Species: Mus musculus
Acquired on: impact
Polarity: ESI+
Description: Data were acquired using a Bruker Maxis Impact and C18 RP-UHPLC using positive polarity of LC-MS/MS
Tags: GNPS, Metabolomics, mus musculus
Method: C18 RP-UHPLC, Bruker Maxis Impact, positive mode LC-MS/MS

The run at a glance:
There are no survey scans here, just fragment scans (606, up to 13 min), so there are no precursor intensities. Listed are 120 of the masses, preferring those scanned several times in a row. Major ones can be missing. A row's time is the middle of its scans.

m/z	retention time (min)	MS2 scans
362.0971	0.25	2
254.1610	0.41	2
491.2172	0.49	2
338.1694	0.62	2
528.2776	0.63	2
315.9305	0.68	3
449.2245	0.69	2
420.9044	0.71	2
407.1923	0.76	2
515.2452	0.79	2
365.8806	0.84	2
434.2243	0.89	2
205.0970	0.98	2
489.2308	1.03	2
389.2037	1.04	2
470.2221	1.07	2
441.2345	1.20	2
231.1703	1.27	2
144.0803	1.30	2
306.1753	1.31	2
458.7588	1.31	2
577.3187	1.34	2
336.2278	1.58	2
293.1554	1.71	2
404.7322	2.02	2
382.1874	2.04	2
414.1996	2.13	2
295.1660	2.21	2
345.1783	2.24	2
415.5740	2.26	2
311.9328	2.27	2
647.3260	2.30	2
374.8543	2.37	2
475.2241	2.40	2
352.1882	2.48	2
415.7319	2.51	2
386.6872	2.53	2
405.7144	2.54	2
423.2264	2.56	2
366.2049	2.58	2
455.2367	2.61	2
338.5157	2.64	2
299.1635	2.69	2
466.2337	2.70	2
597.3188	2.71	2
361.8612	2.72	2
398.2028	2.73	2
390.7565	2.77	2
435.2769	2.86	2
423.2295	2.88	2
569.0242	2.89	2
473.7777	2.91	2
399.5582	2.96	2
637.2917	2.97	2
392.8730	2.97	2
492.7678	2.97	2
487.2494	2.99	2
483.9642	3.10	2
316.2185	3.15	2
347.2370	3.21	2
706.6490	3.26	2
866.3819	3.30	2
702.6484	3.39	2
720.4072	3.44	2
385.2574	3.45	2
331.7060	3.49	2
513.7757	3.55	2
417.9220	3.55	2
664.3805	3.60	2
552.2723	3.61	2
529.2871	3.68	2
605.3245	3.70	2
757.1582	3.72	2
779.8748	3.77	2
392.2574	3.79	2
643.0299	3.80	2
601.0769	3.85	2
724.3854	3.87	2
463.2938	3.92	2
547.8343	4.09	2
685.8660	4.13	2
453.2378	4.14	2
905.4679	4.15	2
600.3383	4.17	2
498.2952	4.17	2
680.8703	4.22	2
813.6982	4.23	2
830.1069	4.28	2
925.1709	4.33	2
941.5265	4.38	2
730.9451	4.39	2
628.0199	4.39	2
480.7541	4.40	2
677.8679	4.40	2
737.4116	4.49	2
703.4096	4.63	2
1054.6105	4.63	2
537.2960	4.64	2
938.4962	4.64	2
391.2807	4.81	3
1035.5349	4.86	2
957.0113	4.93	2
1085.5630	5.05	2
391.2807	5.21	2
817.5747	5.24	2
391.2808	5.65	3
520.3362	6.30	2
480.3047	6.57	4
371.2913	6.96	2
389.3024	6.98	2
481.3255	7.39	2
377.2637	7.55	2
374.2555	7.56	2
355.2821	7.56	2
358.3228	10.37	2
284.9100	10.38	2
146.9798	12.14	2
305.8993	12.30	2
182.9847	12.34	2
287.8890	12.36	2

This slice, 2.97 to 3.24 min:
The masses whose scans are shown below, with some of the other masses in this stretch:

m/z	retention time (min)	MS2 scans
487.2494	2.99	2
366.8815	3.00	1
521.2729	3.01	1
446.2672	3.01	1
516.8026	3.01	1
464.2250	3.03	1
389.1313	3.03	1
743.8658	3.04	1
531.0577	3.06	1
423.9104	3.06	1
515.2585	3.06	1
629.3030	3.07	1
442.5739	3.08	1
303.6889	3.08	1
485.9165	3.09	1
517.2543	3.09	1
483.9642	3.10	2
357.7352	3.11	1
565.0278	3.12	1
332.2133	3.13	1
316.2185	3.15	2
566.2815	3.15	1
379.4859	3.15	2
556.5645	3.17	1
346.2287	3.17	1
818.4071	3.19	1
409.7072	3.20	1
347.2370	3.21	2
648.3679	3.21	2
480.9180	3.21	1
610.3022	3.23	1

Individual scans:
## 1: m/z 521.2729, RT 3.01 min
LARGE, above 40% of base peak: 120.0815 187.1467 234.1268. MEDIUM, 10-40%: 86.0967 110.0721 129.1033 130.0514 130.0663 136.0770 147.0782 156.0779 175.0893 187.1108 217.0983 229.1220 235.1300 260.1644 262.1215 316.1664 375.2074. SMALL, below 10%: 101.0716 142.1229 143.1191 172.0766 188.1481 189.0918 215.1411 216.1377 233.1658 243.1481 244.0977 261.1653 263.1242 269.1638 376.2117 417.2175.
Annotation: Tentative composition C25H38N5O7+. What was isolated is the M+1 isotope of that ion.

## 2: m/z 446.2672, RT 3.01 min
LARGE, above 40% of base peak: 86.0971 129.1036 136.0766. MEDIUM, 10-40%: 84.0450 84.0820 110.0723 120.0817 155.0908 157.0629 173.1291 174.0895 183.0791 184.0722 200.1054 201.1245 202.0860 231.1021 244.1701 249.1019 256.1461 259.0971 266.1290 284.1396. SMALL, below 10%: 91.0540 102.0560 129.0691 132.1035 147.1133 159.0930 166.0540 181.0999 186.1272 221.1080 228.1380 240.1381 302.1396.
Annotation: Small ions: 129.0691 C10H9+, 91.0540 C7H7+. Formula: undetermined. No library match.

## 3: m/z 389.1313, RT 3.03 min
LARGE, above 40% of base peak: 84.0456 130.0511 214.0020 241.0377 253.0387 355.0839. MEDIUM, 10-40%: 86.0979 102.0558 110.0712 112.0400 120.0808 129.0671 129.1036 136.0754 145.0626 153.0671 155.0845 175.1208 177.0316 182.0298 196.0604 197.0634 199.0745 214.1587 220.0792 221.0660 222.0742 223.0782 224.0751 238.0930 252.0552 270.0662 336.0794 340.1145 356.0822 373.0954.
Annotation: Small ions: 155.0845 C12H11+, 136.0754 C8H10NO+. Formula: undetermined. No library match.

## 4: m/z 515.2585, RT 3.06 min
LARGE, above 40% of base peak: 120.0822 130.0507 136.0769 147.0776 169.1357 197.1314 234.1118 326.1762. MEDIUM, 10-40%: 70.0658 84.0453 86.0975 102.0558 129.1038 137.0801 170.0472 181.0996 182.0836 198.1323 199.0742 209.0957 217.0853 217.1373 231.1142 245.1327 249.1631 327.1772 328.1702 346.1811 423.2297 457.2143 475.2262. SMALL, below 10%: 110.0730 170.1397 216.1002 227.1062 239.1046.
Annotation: Ion C28H36N4NaO4+, likely [M+Na]+ of C28H36N4O4; structure open. Another ion of the same compound would help confirm this.
Annotated peaks:
181.0996 C14H13+
197.1314 C15H17+
199.0742 C13H11O2+
209.0957 C15H13O+
216.1002 C13H14NO2+
217.0853 C13H13O3+
227.1062 C15H15O2+
231.1142 C18H15+
234.1118 C13H16NO3+
239.1046 C16H15O2+
249.1631 C19H21+
423.2297 C22H32N4NaO3+ (C6H4O lost)
457.2143 C25H30N4NaO3+ (C3H6O lost)

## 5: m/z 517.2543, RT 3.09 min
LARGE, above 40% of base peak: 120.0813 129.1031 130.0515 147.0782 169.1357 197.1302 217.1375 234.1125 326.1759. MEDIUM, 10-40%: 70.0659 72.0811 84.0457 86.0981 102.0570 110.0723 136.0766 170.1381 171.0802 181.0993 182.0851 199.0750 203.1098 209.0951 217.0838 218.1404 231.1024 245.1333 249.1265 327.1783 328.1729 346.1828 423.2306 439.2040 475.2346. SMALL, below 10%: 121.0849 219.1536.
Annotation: Tentative composition C21H37N6O9+. This spectrum alone may not be enough to confirm it.
Annotated peaks:
72.0811 C4H10N+
147.0782 C10H11O+
171.0802 C12H11O+
181.0993 C14H13+
197.1302 C15H17+
199.0750 C13H11O2+
209.0951 C15H13O+
217.0838 C13H13O3+
217.1375 C7H17N6O2+
219.1536 C7H19N6O2+
245.1333 C8H17N6O3+
328.1729 C16H26NO6+
346.1828 C16H28NO7+
475.2346 C20H35N4O9+ (CH2N2 lost)

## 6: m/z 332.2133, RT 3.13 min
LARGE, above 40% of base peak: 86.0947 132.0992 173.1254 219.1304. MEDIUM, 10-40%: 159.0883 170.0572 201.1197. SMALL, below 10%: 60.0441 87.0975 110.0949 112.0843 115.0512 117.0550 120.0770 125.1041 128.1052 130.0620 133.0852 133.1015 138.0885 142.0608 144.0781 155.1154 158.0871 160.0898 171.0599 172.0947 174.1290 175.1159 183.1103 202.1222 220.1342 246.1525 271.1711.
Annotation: Ion C15H30N3O5+, likely [M+H]+ of C15H29N3O5; structure open. A better scan would help confirm this.
Candidates for C15H29N3O5 [M+H]+, with the chance of each:
Ile-Ser-Ile, CCC(C)C(N)C(=O)NC(CO)C(=O)NC(C(=O)O)C(C)CC, p=10%
Leu-Ser-Leu, CC(C)CC(N)C(=O)NC(CO)C(=O)NC(CC(C)C)C(=O)O, p=5%
Ile-Ser-Leu, CCC(C)C(N)C(=O)NC(CO)C(=O)NC(CC(C)C)C(=O)O, p=4%
Leu-Ser-Ile, CCC(C)C(NC(=O)C(CO)NC(=O)C(N)CC(C)C)C(=O)O, p=4%
not listed, p=77%
Annotated peaks:
86.0947 C5H12N+
155.1154 C8H15N2O+
170.0572 C11H8NO+
183.1103 C9H15N2O2+
219.1304 C9H19N2O4+

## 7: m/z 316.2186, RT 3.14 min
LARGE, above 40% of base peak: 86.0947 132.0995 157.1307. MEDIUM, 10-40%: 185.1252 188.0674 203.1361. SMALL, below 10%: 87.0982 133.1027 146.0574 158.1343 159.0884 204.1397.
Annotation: Ion C15H30N3O4+, likely [M+H]+ of C15H29N3O4; structure open.
Annotated peaks:
86.0947 C5H12N+
132.0995 C6H14NO2+
146.0574 C9H8NO+
203.1361 C9H19N2O3+

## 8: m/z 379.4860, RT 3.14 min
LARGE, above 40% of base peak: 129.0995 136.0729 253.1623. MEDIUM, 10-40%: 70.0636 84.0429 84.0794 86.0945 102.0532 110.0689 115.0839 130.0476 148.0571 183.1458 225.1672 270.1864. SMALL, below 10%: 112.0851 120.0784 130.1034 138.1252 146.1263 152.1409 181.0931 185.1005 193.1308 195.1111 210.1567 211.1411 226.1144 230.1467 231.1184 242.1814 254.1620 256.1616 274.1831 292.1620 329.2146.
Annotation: Small ions: 146.1263 C6H16N3O+, 102.0532 C4H8NO2+, 86.0945 C5H12N+, 84.0794 C5H10N+, 70.0636 C4H8N+. Possible markers: 86.0945 (leucine or isoleucine immonium), 84.0794 (lysine or pipecolate immonium), 70.0636 (proline immonium). Formula: undetermined. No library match.

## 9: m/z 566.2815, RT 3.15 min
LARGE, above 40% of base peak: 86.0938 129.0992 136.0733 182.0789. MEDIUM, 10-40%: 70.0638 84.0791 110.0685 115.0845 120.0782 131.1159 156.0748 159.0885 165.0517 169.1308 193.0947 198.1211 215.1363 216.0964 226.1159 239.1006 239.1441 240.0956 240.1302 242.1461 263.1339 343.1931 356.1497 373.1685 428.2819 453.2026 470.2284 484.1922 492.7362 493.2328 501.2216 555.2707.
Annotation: Small ions: 115.0845 C5H11N2O+, 84.0791 C5H10N+, 70.0638 C4H8N+. Possible markers: 84.0791 (lysine or pipecolate immonium), 70.0638 (proline immonium). Formula: undetermined. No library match.

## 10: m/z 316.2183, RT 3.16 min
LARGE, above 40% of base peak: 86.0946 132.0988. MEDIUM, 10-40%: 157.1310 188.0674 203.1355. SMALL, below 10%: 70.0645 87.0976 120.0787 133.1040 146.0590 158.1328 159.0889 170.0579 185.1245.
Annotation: Tentative composition C15H30N3O4+. A better scan would help confirm this.
Annotated peaks:
86.0946 C5H12N+
146.0590 C9H8NO+
157.1310 C8H17N2O+
159.0889 C10H11N2+
203.1355 C9H19N2O3+

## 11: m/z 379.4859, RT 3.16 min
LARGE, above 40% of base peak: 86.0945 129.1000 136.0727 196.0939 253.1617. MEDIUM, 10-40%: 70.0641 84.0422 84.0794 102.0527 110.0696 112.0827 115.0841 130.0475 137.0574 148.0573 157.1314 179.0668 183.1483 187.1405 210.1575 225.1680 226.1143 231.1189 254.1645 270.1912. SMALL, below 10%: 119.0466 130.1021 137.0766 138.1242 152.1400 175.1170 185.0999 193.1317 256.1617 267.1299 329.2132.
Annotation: Small ions: 102.0527 C4H8NO2+, 86.0945 C5H12N+, 84.0794 C5H10N+, 70.0641 C4H8N+. Possible markers: 86.0945 (leucine or isoleucine immonium), 84.0794 (lysine or pipecolate immonium), 70.0641 (proline immonium). Formula: undetermined. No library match.

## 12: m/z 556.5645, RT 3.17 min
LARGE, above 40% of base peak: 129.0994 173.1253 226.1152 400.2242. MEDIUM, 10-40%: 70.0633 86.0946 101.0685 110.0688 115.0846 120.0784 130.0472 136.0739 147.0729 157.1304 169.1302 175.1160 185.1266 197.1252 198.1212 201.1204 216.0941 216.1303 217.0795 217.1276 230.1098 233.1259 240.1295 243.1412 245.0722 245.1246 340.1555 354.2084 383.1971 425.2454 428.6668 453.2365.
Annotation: Small ions: 115.0846 C5H11N2O+, 86.0946 C5H12N+, 70.0633 C4H8N+. Possible markers: 86.0946 (leucine or isoleucine immonium), 70.0633 (proline immonium). Formula: undetermined. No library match.

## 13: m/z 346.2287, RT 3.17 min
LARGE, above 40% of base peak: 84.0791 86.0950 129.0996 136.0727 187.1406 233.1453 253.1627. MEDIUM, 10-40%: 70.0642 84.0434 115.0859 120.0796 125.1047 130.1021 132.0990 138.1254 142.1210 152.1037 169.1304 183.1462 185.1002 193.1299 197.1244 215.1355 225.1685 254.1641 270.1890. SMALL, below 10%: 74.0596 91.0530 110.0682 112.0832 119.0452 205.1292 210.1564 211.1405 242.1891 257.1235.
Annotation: Ion C16H32N3O5+, likely [M+H]+ of C16H31N3O5; structure open. Likely class: Polypeptides. A better scan would help confirm this.
Annotated peaks:
70.0642 C4H8N+
74.0596 C3H8NO+
84.0434 C4H6NO+
84.0791 C5H10N+
86.0950 C5H12N+
91.0530 C7H7+
115.0859 C5H11N2O+
119.0452 C3H7N2O3+
138.1254 C9H16N+
142.1210 C8H16NO+
183.1462 C10H19N2O+
211.1405 C11H19N2O2+
215.1355 C10H19N2O3+

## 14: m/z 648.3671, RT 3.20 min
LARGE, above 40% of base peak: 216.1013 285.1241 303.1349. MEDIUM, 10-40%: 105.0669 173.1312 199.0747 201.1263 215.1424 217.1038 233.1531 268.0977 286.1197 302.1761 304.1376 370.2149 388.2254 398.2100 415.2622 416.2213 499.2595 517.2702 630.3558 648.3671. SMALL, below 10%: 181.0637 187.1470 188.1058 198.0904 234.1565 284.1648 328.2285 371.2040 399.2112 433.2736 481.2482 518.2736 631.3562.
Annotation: Mass differences fit H2O to 630.3558. Small ions: 173.1312 C13H17+. Formula: undetermined. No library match.

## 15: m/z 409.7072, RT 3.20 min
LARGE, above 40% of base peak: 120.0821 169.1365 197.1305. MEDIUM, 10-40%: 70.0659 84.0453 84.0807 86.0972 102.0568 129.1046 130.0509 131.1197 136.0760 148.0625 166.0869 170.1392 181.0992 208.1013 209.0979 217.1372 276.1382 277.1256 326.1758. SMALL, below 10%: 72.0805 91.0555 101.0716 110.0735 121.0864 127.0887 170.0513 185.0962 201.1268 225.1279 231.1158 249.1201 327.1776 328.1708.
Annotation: Small ions: 84.0807 C5H10N+, 72.0805 C4H10N+. Formula: undetermined. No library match.

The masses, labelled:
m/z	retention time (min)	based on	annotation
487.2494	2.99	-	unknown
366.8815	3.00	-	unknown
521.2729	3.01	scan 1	perhaps an isotope peak of C25H38N5O7+
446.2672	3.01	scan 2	unknown
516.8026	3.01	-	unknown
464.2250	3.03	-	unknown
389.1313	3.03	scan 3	unknown
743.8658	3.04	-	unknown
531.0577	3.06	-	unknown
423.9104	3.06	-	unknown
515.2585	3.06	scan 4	probably C28H36N4O4 [M+Na]+
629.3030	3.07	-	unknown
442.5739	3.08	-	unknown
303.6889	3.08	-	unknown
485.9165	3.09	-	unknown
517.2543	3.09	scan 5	tentatively C21H37N6O9+
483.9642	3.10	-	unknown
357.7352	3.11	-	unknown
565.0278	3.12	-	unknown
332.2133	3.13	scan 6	probably C15H29N3O5 [M+H]+
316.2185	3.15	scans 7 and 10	probably C15H29N3O4 [M+H]+
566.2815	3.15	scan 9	unknown
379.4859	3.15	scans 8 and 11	unknown
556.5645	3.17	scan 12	unknown
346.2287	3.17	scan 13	probably C16H31N3O5 [M+H]+
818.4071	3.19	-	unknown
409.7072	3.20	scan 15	unknown
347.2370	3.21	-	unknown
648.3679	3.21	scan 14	unknown
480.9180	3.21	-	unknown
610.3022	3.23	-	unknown